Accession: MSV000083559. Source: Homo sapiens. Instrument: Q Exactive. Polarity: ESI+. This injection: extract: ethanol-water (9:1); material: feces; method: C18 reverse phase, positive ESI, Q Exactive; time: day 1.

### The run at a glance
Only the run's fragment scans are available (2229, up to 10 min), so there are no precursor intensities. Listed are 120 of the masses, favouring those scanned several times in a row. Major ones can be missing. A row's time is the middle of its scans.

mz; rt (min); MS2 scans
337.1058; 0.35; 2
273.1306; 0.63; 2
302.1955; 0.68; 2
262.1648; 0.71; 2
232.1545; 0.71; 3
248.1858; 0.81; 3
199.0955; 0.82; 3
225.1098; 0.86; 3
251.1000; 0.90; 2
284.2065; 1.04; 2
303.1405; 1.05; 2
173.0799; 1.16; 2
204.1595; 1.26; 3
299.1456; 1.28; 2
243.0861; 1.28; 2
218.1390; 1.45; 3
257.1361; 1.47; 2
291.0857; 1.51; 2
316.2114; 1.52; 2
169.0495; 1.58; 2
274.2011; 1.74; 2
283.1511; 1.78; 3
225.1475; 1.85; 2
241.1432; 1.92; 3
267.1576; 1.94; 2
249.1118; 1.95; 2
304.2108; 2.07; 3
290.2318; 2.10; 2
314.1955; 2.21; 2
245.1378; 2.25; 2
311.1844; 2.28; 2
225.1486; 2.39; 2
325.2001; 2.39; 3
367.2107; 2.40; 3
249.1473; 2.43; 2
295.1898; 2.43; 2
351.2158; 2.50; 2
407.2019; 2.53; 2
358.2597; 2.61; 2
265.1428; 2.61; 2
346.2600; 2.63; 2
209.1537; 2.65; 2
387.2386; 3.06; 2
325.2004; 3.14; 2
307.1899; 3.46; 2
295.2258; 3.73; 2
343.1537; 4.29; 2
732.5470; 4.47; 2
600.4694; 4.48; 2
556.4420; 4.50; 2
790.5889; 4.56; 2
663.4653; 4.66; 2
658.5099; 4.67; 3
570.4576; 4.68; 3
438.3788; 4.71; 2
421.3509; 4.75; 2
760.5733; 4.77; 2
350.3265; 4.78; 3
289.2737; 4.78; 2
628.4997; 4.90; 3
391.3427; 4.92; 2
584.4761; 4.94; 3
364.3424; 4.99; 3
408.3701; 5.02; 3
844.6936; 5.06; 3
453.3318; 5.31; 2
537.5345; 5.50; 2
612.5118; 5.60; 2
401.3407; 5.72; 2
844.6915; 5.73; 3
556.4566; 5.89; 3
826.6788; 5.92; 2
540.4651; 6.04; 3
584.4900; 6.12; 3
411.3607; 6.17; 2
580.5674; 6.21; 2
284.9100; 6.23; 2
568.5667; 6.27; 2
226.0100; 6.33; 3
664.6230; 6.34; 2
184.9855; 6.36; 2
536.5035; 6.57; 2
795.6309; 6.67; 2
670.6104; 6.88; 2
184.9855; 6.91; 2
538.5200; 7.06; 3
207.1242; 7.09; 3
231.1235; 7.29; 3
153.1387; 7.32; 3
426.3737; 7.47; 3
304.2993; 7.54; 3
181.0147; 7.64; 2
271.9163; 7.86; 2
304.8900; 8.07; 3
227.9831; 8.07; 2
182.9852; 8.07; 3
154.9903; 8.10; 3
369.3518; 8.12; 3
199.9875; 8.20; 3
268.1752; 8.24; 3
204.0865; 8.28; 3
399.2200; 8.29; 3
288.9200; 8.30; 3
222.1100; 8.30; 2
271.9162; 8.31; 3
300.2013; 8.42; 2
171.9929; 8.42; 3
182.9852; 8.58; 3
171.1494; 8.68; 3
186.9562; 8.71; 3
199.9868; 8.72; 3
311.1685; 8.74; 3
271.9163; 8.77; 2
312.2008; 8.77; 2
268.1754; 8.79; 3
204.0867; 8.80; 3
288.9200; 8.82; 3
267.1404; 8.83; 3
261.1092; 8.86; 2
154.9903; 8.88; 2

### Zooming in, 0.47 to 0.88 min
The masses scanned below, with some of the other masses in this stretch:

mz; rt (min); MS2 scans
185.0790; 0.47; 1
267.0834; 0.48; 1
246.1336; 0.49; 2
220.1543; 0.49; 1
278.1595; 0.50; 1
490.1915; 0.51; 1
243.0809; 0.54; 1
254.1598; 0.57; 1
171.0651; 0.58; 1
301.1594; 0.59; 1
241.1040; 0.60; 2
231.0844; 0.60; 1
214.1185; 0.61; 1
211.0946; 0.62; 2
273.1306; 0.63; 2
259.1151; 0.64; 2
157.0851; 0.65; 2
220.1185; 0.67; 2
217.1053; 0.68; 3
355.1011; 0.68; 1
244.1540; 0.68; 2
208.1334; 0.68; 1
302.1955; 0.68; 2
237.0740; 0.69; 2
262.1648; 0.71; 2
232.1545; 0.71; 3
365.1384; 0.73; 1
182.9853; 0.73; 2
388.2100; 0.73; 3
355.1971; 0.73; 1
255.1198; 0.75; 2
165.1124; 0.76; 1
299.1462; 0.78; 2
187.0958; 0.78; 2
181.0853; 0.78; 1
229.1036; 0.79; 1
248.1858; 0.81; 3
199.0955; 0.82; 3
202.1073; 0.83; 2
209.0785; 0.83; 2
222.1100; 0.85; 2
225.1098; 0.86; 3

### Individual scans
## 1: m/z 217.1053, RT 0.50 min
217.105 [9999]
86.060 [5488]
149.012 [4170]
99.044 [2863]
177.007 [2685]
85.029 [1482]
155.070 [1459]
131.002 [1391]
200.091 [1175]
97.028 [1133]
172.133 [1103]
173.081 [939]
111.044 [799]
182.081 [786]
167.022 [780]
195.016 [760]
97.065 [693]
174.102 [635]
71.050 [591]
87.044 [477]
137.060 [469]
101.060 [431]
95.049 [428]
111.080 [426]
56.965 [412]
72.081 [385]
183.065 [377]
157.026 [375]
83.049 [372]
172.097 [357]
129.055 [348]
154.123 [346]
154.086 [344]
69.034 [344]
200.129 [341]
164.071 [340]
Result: Ion formula probably C9H14N4NaO+. A better scan would help confirm this.

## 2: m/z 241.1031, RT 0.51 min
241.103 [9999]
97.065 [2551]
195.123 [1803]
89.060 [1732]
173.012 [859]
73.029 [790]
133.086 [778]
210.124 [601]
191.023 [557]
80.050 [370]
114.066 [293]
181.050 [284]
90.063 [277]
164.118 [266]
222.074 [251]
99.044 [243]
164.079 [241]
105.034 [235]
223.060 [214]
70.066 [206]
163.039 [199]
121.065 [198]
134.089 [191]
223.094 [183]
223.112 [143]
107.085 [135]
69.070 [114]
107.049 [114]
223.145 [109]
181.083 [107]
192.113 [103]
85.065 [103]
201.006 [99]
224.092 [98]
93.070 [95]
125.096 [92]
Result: By mass alone: 89.060 C4H9O2+, 73.029 C3H5O2+. Possible markers: 89.060 (polyethylene glycol unit).

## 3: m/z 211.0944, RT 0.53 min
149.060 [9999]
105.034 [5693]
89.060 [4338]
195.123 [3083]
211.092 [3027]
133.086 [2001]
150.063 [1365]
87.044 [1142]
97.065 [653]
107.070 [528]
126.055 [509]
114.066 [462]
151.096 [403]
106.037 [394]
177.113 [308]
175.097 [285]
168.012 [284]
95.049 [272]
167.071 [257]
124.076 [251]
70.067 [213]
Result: Ion formula probably C9H16NaO4+. This spectrum alone may not be enough to confirm it.

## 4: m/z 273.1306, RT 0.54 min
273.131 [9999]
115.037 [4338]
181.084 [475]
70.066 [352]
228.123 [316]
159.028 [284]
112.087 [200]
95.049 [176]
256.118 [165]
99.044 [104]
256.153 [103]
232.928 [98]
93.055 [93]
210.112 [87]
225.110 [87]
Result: C11H22NaO6+; most likely C11H22O6 as [M+Na]+. No structure assigned. (p = 0.82).
Annotated peaks: 95.049 C6H7O+; 115.037 C3H8NaO3+; 159.028 C4H8NaO5+; 181.084 C8H14NaO3+ loss of C3H8O3; 273.131 precursor

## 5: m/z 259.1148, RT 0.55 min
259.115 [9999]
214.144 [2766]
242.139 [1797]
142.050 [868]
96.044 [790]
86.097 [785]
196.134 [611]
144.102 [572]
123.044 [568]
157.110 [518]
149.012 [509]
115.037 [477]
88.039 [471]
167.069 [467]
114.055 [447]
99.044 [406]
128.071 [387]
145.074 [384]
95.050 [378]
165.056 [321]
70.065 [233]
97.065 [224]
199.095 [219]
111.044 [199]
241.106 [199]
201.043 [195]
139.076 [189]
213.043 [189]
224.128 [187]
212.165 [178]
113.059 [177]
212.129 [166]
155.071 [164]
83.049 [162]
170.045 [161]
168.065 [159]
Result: By mass alone: 114.055 C5H8NO2+, 95.050 C6H7O+, 88.039 C3H6NO2+, 86.097 C5H12N+, 70.065 C4H8N+. Possible markers: 86.097 (leucine or isoleucine immonium).

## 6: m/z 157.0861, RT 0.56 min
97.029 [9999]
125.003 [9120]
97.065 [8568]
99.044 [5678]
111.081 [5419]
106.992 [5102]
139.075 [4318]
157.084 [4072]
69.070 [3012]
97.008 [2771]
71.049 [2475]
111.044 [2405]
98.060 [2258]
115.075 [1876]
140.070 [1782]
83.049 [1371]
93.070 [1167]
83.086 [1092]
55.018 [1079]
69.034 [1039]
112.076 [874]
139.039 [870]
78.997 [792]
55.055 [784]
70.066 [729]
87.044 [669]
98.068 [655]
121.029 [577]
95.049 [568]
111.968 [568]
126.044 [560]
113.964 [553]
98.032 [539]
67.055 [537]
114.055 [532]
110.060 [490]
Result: C8H13O3+; most likely C8H12O3 as [M+H]+. No structure assigned. A better scan would help confirm this. (p = 0.86).
Structure candidates for C8H12O3 [M+H]+, most likely first: octane-2,5,6-trione, CCC(=O)C(=O)CCC(C)=O: 0.19; 6-(2-oxopropyl)oxan-2-one, CC(=O)CC1CCCC(=O)O1: 0.12; 2-acetyl-5-oxohexanal, CC(=O)CCC(C=O)C(C)=O: 0.04; octane-2,4,5-trione, CCCC(=O)C(=O)CC(C)=O: 0.03; none of these: 0.62
Annotated peaks: 55.018 C3H3O+; 55.055 C4H7+; 67.055 C5H7+ loss of C3H6O3; 69.034 C4H5O+ loss of C4H8O2; 69.070 C5H9+ loss of C3H4O3; 71.049 C4H7O+ loss of C4H6O2; 83.049 C5H7O+ loss of C3H6O2; 83.086 C6H11+ loss of C2H2O3; 87.044 C4H7O2+ loss of C4H6O; 93.070 C7H9+ loss of CH2O2 + H2O; 95.049 C6H7O+ loss of C2H6O2; 97.029 C5H5O2+ loss of C3H8O; 97.065 C6H9O+ loss of C2H4O2; 99.044 C5H7O2+ loss of C3H6O; 111.044 C6H7O2+ loss of C2H6O; 111.081 C7H11O+ loss of CH2O2; 115.075 C6H11O2+ loss of C2H2O; 139.075 C8H11O2+ loss of H2O; 157.084 precursor

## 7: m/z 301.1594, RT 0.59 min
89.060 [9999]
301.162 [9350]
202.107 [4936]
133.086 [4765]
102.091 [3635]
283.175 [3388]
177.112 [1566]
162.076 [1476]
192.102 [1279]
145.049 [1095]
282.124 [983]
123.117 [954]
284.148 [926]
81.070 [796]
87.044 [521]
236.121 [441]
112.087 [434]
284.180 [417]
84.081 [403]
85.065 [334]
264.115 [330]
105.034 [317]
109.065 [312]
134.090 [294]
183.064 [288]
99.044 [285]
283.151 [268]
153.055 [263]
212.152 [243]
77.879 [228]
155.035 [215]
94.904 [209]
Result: By mass alone: 123.117 C9H15+, 89.060 C4H9O2+, 87.044 C4H7O2+, 81.070 C6H9+. Possible markers: 89.060 (polyethylene glycol unit).

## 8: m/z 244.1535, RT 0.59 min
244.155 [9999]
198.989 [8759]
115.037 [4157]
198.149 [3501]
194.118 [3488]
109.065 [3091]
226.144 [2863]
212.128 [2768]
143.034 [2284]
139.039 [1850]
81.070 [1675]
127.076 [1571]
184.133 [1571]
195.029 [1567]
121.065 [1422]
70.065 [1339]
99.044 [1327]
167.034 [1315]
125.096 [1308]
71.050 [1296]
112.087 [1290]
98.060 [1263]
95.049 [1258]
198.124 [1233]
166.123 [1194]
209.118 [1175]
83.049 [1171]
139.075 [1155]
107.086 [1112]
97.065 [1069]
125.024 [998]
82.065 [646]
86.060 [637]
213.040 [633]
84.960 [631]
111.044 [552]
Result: Ion formula probably C12H22NO4+. (p = 0.83).
Annotated peaks: 70.065 C4H8N+; 71.050 C4H7O+; 81.070 C6H9+; 82.065 C5H8N+; 83.049 C5H7O+; 86.060 C4H8NO+; 95.049 C6H7O+; 97.065 C6H9O+; 98.060 C5H8NO+; 99.044 C5H7O2+; 107.086 C8H11+; 109.065 C7H9O+; 111.044 C6H7O2+; 121.065 C8H9O+; 125.024 C6H5O3+; 125.096 C8H13O+; 127.076 C7H11O2+; 139.075 C8H11O2+; 143.034 C6H7O4+; 166.123 C10H16NO+ loss of C2H6O3; 184.133 C10H18NO2+ loss of C2H4O2; 194.118 C11H16NO2+; 198.149 C11H20NO2+ loss of CH2O2; 209.118 C12H17O3+ loss of H2O + NH3; 212.128 C11H18NO3+ loss of CH4O; 226.144 C12H20NO3+ loss of H2O; 244.155 precursor

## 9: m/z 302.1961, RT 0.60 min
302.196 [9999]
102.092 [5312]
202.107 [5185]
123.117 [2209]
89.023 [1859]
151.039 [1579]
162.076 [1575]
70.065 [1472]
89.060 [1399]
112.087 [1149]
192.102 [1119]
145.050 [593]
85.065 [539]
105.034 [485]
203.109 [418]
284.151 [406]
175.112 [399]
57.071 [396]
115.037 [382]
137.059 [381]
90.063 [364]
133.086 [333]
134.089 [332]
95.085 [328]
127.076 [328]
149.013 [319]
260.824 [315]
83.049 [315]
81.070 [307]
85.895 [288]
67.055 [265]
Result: C15H28NO5+; most likely C15H27NO5 as [M+H]+. No structure assigned. (p = 0.76).
Structure candidates for C15H27NO5 [M+H]+, most likely first: CC1(C)CC(O)CC(C)(C)N1CCOC(=O)CCC(=O)O: 0.14; CC1(C)CC(OC(=O)CCC(=O)O)CC(C)(C)N1CCO: 0.05; CC1(C)CC(O)CC(C)(C)N1CCOC(=O)CCOC=O: 0.04; none of these: 0.77
Annotated peaks: 57.071 C4H9+; 67.055 C5H7+; 70.065 C4H8N+; 81.070 C6H9+; 83.049 C5H7O+; 85.065 C5H9O+; 89.023 C3H5O3+; 89.060 C4H9O2+; 95.085 C7H11+; 102.092 C5H12NO+; 105.034 C7H5O+; 123.117 C9H15+; 127.076 C7H11O2+; 133.086 C6H13O3+; 145.050 C6H9O4+; 151.039 C8H7O3+; 162.076 C6H12NO4+; 175.112 C12H15O+; 202.107 C9H16NO4+; 302.196 precursor

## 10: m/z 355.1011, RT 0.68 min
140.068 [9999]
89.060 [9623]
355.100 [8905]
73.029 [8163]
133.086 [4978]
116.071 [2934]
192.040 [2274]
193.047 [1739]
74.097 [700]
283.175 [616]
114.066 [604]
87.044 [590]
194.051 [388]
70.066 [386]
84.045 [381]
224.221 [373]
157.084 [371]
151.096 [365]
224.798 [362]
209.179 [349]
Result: Ion formula probably C14H20NaO9+. (p = 0.58).
Structure candidates for C14H20O9 [M+Na]+, most likely first: Koaburaside, COc1cc(OC2OC(CO)C(O)C(O)C2O)cc(OC)c1O: 0.24; Leonuriside A, COc1cc(O)cc(OC)c1OC1OC(CO)C(O)C(O)C1O: 0.06; none of these: 0.70
Annotated peaks: 73.029 C3H5O2+; 87.044 C4H7O2+; 89.060 C4H9O2+; 133.086 C6H13O3+; 192.040 C8H9NaO4+•; 193.047 C8H10NaO4+; 355.100 precursor

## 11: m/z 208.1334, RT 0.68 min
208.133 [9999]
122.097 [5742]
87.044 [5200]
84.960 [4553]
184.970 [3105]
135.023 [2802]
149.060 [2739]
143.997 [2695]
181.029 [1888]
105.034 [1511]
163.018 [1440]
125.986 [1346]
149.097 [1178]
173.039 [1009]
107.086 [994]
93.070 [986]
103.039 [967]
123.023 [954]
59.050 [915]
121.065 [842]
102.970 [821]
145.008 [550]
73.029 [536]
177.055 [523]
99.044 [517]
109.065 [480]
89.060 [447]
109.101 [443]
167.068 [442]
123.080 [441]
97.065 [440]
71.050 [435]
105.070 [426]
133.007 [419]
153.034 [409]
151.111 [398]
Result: Ion formula probably C12H18NO2+.

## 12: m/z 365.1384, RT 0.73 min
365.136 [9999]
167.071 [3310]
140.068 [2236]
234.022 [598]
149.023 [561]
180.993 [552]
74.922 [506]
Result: Ion formula probably C20H22NaO5+. A better scan would help confirm this.

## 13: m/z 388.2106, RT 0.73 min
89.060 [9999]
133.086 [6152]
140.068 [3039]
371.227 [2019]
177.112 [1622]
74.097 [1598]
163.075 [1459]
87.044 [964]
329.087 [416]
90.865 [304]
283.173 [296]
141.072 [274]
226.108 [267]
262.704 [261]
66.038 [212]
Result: Ion formula probably C22H30NO5+. (p = 0.64).
Annotated peaks: 74.097 C4H12N+; 87.044 C4H7O2+; 163.075 C10H11O2+

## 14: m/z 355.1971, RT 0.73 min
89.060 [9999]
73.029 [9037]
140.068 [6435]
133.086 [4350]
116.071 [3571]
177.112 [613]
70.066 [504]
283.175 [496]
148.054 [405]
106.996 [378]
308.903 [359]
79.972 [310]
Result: C15H31O9+; most likely C15H30O9 as [M+H]+. No structure assigned. (p = 0.90). Likely class: Carboxylic acids and derivatives. A better scan would help confirm this.
Structure candidates for C15H30O9 [M+H]+, most likely first: O=COCCOCCOCCOCCOCCOCCOCCO (in silico): 0.20; none of these: 0.80
Annotated peaks: 73.029 C3H5O2+; 89.060 C4H9O2+; 133.086 C6H13O3+; 177.112 C8H17O4+; 283.175 C12H27O7+ loss of C3H4O2

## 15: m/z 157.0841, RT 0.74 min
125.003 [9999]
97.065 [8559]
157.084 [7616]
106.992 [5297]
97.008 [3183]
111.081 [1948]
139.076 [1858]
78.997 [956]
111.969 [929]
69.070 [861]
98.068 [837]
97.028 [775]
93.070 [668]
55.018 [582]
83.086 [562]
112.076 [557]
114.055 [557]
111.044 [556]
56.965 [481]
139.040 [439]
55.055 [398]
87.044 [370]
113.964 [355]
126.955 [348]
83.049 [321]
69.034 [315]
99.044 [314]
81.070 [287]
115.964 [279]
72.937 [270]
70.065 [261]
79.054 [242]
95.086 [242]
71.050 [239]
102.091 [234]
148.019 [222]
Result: Ion formula probably C6H14NaO3+. A better scan would help confirm this.

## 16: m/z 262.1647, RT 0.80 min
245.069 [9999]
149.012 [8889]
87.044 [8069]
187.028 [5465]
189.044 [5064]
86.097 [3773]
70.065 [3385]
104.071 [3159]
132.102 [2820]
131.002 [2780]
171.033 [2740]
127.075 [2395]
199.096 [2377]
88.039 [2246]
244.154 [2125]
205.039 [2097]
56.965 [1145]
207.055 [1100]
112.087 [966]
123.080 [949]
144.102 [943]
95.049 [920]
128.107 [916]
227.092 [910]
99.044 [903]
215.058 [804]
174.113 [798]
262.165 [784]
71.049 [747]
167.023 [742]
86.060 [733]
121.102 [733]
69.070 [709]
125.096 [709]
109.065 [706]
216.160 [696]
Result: Ion formula C12H24NO5+; adduct and structure open. A better scan would help confirm this.

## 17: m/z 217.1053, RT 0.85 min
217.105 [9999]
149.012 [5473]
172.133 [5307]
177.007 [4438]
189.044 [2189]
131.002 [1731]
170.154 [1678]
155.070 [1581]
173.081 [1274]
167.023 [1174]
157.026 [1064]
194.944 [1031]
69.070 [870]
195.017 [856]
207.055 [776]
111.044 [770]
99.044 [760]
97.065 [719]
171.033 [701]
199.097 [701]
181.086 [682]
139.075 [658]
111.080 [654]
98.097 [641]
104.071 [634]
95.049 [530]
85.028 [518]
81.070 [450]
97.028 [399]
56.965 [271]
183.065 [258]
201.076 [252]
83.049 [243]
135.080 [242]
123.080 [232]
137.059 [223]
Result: Ion formula probably C9H14N4NaO+. A better scan would help confirm this. Much of the strong signal is not assigned to this ion.

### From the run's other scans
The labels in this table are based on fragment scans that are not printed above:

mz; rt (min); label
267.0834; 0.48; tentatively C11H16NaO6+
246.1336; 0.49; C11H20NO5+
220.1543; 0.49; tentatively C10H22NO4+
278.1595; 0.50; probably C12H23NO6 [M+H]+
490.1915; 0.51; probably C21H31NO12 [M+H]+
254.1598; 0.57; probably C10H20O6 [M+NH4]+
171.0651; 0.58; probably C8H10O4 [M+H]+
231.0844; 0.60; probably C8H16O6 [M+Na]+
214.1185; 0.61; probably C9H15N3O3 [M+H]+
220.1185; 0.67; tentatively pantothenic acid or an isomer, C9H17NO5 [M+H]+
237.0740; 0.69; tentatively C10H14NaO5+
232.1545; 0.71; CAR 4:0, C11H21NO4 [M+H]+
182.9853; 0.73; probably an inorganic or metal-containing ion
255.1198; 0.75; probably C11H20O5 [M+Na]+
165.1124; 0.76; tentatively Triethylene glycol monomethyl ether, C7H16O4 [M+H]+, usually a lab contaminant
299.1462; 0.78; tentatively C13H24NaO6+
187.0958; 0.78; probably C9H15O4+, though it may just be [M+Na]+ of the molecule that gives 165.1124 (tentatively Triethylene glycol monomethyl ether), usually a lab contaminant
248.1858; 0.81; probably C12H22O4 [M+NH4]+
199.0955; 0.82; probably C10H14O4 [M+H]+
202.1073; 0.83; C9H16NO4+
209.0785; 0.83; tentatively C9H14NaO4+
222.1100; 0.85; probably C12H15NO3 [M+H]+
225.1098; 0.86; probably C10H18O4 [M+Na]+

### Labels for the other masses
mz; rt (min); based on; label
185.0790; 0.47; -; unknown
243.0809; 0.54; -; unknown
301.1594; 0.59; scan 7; unknown
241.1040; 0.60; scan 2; unknown
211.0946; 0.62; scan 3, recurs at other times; tentatively C9H16NaO4+ (perhaps background, or a peak's tail)
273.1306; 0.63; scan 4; probably C11H22O6 [M+Na]+
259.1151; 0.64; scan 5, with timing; probably [M+Na]+ of the molecule that gives 254.1598 (C10H20O6)
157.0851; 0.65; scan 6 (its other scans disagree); probably C8H12O3 [M+H]+
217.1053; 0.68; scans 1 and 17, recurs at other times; tentatively C9H14N4NaO+ (perhaps background, or a peak's tail)
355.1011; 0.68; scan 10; tentatively C14H20NaO9+
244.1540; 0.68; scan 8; tentatively C12H22NO4+
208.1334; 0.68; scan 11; tentatively C12H18NO2+
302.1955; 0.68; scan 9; probably C15H27NO5 [M+H]+
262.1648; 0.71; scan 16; probably C12H24NO5+
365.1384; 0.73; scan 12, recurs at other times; tentatively C20H22NaO5+ (perhaps background, or a peak's tail)
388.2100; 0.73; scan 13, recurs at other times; tentatively C22H30NO5+ (perhaps background, or a peak's tail)
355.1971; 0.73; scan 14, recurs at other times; probably C15H30O9 [M+H]+ (perhaps background, or a peak's tail)
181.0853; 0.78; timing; probably [M+H-H2O]+ of the molecule that gives 199.0955 (C10H14O4)
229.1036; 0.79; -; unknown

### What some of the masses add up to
- At 0.57 min, 2 masses probably come from one molecule, C10H20O6: 254.1598 [M+NH4]+ and 259.1151 [M+Na]+.
- At 0.82 min, 2 masses probably come from one molecule, C10H14O4: 199.0955 [M+H]+ and 181.0853 [M+H-H2O]+.